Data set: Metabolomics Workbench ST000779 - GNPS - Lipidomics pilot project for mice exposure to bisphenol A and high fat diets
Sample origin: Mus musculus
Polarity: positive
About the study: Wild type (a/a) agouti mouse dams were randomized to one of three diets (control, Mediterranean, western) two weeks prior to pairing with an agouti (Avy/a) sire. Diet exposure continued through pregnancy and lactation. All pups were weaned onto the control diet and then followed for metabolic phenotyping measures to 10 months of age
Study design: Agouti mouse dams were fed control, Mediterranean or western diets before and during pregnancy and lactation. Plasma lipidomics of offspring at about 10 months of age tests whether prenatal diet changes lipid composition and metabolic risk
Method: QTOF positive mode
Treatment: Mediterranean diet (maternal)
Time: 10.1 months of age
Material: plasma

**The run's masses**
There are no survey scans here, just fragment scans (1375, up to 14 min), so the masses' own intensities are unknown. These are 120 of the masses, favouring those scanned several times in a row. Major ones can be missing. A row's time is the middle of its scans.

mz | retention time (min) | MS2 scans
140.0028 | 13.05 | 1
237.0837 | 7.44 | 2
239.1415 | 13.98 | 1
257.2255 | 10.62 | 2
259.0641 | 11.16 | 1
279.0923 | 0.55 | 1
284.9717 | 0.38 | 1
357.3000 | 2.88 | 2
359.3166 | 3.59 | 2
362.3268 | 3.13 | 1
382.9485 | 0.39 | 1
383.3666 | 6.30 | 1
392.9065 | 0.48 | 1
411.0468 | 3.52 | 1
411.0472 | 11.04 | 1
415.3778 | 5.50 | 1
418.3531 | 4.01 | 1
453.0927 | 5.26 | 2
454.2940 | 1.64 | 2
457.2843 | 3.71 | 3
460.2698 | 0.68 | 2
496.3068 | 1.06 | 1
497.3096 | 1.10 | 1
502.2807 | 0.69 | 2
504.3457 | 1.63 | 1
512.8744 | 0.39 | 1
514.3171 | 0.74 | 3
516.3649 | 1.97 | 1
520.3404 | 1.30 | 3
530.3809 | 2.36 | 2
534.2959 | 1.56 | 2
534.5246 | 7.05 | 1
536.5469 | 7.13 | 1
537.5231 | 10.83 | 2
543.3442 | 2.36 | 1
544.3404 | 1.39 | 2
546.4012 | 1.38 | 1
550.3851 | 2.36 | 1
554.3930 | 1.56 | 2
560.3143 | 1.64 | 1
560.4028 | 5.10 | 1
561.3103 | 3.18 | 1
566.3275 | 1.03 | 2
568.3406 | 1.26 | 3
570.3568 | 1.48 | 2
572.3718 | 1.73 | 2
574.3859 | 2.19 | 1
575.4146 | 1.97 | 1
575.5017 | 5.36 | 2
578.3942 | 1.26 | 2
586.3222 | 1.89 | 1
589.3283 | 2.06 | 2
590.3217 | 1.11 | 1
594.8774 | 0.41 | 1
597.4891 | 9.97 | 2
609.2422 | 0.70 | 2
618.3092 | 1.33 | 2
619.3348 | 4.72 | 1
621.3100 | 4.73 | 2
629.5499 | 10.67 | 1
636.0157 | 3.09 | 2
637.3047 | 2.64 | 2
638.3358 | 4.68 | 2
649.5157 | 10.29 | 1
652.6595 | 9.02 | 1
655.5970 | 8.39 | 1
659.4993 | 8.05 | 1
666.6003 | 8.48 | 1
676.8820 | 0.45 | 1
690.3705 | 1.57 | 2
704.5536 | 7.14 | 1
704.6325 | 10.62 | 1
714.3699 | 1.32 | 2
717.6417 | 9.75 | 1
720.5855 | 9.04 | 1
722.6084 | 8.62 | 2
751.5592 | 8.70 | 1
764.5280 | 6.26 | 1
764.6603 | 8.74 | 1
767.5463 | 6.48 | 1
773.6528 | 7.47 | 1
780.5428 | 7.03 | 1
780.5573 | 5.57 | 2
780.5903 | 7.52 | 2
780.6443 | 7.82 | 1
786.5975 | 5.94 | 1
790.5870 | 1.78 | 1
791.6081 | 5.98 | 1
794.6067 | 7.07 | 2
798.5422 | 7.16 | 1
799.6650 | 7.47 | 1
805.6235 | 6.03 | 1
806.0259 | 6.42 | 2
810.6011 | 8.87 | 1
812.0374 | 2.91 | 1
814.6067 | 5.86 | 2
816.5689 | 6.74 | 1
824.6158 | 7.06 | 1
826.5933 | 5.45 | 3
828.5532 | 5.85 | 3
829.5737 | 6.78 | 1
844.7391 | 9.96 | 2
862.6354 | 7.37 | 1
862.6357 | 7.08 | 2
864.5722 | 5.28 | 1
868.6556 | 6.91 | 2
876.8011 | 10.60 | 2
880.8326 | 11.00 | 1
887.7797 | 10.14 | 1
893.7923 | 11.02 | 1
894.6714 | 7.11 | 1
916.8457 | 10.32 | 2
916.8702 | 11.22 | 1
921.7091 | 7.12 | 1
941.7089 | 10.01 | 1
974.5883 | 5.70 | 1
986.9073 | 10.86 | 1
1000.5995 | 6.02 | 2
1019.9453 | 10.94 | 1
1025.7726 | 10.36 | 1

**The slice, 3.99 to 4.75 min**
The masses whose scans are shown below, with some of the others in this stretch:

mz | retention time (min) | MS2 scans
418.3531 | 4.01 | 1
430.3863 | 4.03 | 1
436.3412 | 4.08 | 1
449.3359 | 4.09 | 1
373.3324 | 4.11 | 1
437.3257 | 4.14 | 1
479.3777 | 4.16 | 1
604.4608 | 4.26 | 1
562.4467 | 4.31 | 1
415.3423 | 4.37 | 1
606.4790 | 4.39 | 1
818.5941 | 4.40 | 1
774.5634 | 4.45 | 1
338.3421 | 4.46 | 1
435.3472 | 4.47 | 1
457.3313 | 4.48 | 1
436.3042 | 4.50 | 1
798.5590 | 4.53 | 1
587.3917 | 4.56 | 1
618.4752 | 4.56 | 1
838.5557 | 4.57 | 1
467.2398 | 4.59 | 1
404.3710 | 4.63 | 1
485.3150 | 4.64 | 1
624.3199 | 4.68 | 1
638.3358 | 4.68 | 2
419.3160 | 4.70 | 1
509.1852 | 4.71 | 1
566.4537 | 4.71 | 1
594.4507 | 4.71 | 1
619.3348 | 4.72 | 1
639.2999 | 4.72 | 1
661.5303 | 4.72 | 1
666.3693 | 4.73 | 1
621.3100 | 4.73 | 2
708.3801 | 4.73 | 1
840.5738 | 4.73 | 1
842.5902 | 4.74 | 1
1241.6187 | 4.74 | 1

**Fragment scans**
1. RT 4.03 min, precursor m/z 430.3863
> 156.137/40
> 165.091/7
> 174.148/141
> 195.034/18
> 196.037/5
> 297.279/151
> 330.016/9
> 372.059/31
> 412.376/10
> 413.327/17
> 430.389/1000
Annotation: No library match. Tentative formulas, best first: C25H52NO4+ 0.65. The first would be C25H51NO4 as [M+H]+. If C25H52NO4+: assigned ions: 297.279 C19H37O2+, 174.148 C9H20NO2+, 165.091 C10H13O2+.

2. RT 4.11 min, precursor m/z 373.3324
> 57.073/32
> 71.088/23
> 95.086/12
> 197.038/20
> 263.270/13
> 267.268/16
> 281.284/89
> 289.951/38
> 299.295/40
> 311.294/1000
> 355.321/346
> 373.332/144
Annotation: Likely formula C22H44O4 ([M+H]+, ion C22H45O4+). Likely class: Glycerolipids.
Assigned peaks:
- 281.284 C19H37O+ (C3H8O3 lost)
- 299.295 C19H39O2+ (C3H6O2 lost)
- 311.294 C20H39O2+ (C2H6O2 lost)
- 355.321 C22H43O3+ (H2O lost)
- 373.332 precursor

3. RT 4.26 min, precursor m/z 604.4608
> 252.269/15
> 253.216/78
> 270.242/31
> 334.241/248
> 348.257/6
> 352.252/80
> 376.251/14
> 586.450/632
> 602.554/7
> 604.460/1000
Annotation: Likely formula C33H65NO6S ([M+H]+, ion C33H66NO6S+). Likely class: Fatty Acyls.
Assigned peaks:
- 253.216 C16H29O2+
- 270.242 C16H32NO2+
- 334.241 C17H36NO3S+
- 352.252 C17H38NO4S+
- 586.450 C33H64NO5S+ (H2O lost)
- 604.460 precursor

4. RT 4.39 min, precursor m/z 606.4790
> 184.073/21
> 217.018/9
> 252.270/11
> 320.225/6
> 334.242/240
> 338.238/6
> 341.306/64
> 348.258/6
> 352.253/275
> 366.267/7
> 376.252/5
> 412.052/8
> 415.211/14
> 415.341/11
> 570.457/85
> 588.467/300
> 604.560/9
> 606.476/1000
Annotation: Tentative composition C33H68NO6S+.
Assigned peaks:
- 334.242 C17H36NO3S+
- 341.306 C21H41O3+
- 352.253 C17H38NO4S+
- 570.457 C33H64NO4S+ (2 H2O lost)
- 588.467 C33H66NO5S+ (H2O lost)
- 606.476 precursor

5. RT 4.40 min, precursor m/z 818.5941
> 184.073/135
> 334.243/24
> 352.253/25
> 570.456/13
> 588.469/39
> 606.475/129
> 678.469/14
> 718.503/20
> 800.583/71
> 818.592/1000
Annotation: Tentative composition C44H85NO10P+. Likely class: Glycerophospholipids. A better scan would help confirm this.
Assigned peaks:
- 184.073 C5H15NO4P+
- 606.475 C36H64NO6+
- 678.469 C35H69NO9P+ (C9H16O lost)
- 718.503 C38H73NO9P+ (C6H12O lost)
- 800.583 C44H83NO9P+ (H2O lost)
- 818.592 precursor

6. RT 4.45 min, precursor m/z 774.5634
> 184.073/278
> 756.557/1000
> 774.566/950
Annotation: Likely the lipid PC 34:2;O (C42H80NO9P, [M+H]+).
Assigned peaks:
- 184.073 C5H15NO4P+
- 756.557 C42H79NO8P+ (H2O lost)
- 774.566 precursor

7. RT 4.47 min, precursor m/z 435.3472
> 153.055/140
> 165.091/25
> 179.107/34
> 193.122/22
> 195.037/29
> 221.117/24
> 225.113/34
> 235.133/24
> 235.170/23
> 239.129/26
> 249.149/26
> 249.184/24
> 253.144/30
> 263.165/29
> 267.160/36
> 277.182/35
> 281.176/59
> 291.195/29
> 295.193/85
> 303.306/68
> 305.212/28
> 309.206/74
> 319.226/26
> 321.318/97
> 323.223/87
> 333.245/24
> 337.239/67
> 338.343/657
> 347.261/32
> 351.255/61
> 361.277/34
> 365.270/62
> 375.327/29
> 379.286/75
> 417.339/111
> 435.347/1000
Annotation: Tentative composition C27H47O4+.
Assigned peaks:
- 153.055 C8H9O3+
- 179.107 C11H15O2+
- 225.113 C12H17O4+
- 253.144 C14H21O4+ (C13H26 lost)
- 263.165 C16H23O3+ (C11H24O lost)
- 267.160 C15H23O4+ (C12H24 lost)
- 277.182 C17H25O3+ (C10H22O lost)
- 281.176 C16H25O4+ (C11H22 lost)
- 291.195 C18H27O3+ (C9H20O lost)
- 295.193 C17H27O4+ (C10H20 lost)
- 303.306 C22H39+ (C5H8O4 lost)
- 305.212 C19H29O3+ (C8H18O lost)
- 309.206 C18H29O4+ (C9H18 lost)
- 321.318 C22H41O+ (C5H6O3 lost)
- 323.223 C19H31O4+ (C8H16 lost)
- 337.239 C20H33O4+ (C7H14 lost)
- 351.255 C21H35O4+ (C6H12 lost)
- 365.270 C22H37O4+ (C5H10 lost)
- 375.327 C25H43O2+ (C2H4O2 lost)
- 379.286 C23H39O4+ (C4H8 lost)
- 417.339 C27H45O3+ (H2O lost)
- 435.347 precursor

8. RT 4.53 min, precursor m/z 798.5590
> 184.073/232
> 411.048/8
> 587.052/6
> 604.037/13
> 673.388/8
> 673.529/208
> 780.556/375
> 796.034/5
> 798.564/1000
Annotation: Tentatively the lipid PC 36:4;O (C44H80NO9P, [M+H]+).
Assigned peaks:
- 184.073 C5H15NO4P+
- 780.556 C44H79NO8P+ (H2O lost)
- 798.564 precursor

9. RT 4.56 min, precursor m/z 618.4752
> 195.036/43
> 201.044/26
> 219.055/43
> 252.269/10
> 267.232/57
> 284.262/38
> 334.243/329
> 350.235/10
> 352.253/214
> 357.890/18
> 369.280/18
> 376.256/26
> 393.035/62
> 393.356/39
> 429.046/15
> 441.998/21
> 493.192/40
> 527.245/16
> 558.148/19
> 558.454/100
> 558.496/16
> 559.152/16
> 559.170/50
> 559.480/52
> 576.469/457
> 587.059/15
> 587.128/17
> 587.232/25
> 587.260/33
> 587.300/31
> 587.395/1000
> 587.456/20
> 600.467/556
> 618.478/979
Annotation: Tentative composition C34H68NO6S+. Likely class: Fatty Acyls.
Assigned peaks:
- 267.232 C17H31O2+
- 334.243 C17H36NO3S+
- 352.253 C17H38NO4S+
- 558.454 C32H64NO4S+ (C2H4O2 lost)
- 576.469 C32H66NO5S+ (C2H2O lost)
- 600.467 C34H66NO5S+ (H2O lost)
- 618.478 precursor
Candidates for C34H67NO6S [M+H]+, with the chance of each:
- Flavocristamide A, CC(C)CCCCCCCCCC=CC(O)C(CS(=O)(=O)O)NC(=O)CC(O)CCCCCCCCCCCC(C)C: 15%
- CC(C)CCCCCCCC=CCCC(O)CC(=O)NC(CS(=O)(=O)O)C(O)CCCCCCCCCCCC(C)C: 4%
- CCCCCCC=CCCC(O)C(=O)NC(CS(=O)(=O)O)C(O)CCCCCCCCCCCCCCCCCCC: 4%
- other: 77%

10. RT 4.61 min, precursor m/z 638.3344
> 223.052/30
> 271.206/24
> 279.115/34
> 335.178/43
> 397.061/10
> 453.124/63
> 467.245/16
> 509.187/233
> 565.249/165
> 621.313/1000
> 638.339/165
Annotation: Tentative composition C33H54NO7P2+.
Assigned peaks:
- 453.124 C21H27O7P2+ (C12H27N lost)
- 509.187 C25H35O7P2+ (C8H19N lost)
- 565.249 C29H43O7P2+ (C4H11N lost)
- 621.313 C33H51O7P2+ (NH3 lost)
- 638.339 precursor
Candidates for C33H50O7P2 [M+NH4]+, with the chance of each:
- CC(C)(C)c1ccc(OP2OCC3(CO2)COP(=O)(Oc2ccc(C(C)(C)C)cc2C(C)(C)C)OC3)c(C(C)(C)C)c1: 39%
- other: 61%

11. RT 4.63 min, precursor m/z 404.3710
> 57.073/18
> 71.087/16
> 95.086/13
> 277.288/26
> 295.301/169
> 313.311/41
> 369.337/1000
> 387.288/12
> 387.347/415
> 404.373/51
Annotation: Tentatively the lipid MG 20:0 (C23H46O4, [M+NH4]+).
Assigned peaks:
- 295.301 C20H39O+
- 313.311 C20H41O2+ (C3H9NO2 lost)
- 369.337 C23H45O3+ (H2O + NH3 lost)
- 387.347 C23H47O4+ (NH3 lost)
- 404.373 precursor

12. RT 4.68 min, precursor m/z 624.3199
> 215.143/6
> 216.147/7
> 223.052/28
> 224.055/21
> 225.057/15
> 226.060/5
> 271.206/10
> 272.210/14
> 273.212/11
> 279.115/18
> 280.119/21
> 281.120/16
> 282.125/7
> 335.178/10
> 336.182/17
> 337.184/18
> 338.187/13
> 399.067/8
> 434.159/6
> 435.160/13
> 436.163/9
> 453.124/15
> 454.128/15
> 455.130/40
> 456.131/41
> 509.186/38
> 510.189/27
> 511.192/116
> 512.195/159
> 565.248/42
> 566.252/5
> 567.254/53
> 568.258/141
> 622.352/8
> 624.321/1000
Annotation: Formula C34H38FN9O2 ([M+H]+), rings plus double bonds: 20. No structure assigned.
Assigned peaks:
- 216.147 C8H18N5O2+
- 223.052 C13H7N2O2+
- 225.057 C12H6FN4+
- 272.210 C12H26N5O2+
- 279.115 C17H15N2O2+
- 280.119 C15H14N5O+
- 281.120 C16H14FN4+
- 435.160 C27H20FN4O+ (C7H19N5O lost)
- 453.124 C23H14FN8O2+ (C11H25N lost)
- 456.131 C22H15FN9O2+ (C12H24 lost)
- 509.186 C27H22FN8O2+ (C7H17N lost)
- 511.192 C26H22FN9O2+•
- 512.195 C26H23FN9O2+ (C8H16 lost)
- 565.248 C31H30FN8O2+ (C3H9N lost)
- 567.254 C30H30FN9O2+•
- 568.258 C30H31FN9O2+ (C4H8 lost)
- 624.321 precursor

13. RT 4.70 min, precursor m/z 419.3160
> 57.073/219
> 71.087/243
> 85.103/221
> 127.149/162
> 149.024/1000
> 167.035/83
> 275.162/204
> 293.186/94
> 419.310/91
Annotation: Likely Diisononyl phthalate, CC(C)CCCCCCOC(=O)c1ccccc1C(=O)OCCCCCCC(C)C or a close isomer (C26H42O4, [M+H]+). Likely class: Benzene and substituted derivatives. A better scan would help confirm this.
Assigned peaks:
- 127.149 C9H19+
- 149.024 C8H5O3+
- 167.035 C8H7O4+

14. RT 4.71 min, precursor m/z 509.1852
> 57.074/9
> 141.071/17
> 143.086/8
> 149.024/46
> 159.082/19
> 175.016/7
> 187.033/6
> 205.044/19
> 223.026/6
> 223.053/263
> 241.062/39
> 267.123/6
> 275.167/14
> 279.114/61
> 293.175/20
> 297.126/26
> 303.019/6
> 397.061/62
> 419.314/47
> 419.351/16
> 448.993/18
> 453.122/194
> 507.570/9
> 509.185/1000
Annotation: Reads as metal adduct ion.

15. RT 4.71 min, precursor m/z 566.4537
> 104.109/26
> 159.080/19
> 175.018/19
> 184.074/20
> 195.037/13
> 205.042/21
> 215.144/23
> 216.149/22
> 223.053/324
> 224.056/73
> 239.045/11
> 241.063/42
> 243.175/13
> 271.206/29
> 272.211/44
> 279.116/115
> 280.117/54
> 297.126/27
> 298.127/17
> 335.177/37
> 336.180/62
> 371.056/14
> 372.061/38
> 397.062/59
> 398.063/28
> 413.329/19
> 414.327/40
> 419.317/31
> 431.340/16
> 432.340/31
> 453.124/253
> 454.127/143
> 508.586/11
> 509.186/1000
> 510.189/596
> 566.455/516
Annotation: Tentative composition C30H65NO6P+.

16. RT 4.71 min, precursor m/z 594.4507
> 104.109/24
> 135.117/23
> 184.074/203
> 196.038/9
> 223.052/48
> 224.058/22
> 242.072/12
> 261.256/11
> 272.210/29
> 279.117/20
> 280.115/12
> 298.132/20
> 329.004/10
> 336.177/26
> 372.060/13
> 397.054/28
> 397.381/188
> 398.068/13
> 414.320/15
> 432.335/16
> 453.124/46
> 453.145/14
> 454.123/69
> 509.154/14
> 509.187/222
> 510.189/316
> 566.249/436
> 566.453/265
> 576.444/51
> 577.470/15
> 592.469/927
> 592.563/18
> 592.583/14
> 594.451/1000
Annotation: Tentative composition C31H65NO7P+. Some main peaks are unassigned, so the spectrum may be mixed.

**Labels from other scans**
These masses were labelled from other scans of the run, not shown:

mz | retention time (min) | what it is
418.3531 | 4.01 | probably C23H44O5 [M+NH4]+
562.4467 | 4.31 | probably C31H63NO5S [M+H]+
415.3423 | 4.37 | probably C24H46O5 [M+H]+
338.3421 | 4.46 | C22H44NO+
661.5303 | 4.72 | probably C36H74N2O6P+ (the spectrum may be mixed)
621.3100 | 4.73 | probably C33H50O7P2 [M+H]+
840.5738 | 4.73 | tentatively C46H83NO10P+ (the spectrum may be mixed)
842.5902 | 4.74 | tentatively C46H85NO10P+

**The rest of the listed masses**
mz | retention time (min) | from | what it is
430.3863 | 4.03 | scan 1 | unknown
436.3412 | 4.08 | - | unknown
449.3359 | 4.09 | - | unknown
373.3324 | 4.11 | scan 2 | probably C22H44O4 [M+H]+
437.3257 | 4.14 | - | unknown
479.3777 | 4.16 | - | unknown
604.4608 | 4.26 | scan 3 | probably C33H65NO6S [M+H]+
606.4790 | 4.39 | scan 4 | tentatively C33H68NO6S+
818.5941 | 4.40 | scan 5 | tentatively C44H85NO10P+
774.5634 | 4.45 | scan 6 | likely PC 34:2;O, C42H80NO9P [M+H]+
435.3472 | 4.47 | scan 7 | tentatively C27H47O4+
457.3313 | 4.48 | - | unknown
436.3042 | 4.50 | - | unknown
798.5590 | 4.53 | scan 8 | tentatively PC 36:4;O, C44H80NO9P [M+H]+
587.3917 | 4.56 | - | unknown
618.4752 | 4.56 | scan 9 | tentatively C34H68NO6S+
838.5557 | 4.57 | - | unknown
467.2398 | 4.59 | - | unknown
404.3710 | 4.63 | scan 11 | tentatively MG 20:0, C23H46O4 [M+NH4]+
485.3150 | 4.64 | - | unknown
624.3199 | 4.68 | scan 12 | probably C34H38FN9O2 [M+H]+
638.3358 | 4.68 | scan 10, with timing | probably [M+NH4]+ of the molecule that gives 621.3100 (C33H50O7P2)
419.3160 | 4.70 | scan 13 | likely Diisononyl phthalate or an isomer, C26H42O4 [M+H]+, usually a lab contaminant
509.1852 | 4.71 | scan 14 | probably a metal adduct ion
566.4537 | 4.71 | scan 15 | tentatively C30H65NO6P+
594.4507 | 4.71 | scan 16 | tentatively C31H65NO7P+ (the spectrum may be mixed)
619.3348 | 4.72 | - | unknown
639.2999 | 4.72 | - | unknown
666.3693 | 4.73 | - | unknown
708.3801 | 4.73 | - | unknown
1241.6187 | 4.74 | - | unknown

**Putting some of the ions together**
- At 4.73 min, 2 masses probably come from one molecule, C33H50O7P2: 621.3100 [M+H]+ and 638.3358 [M+NH4]+.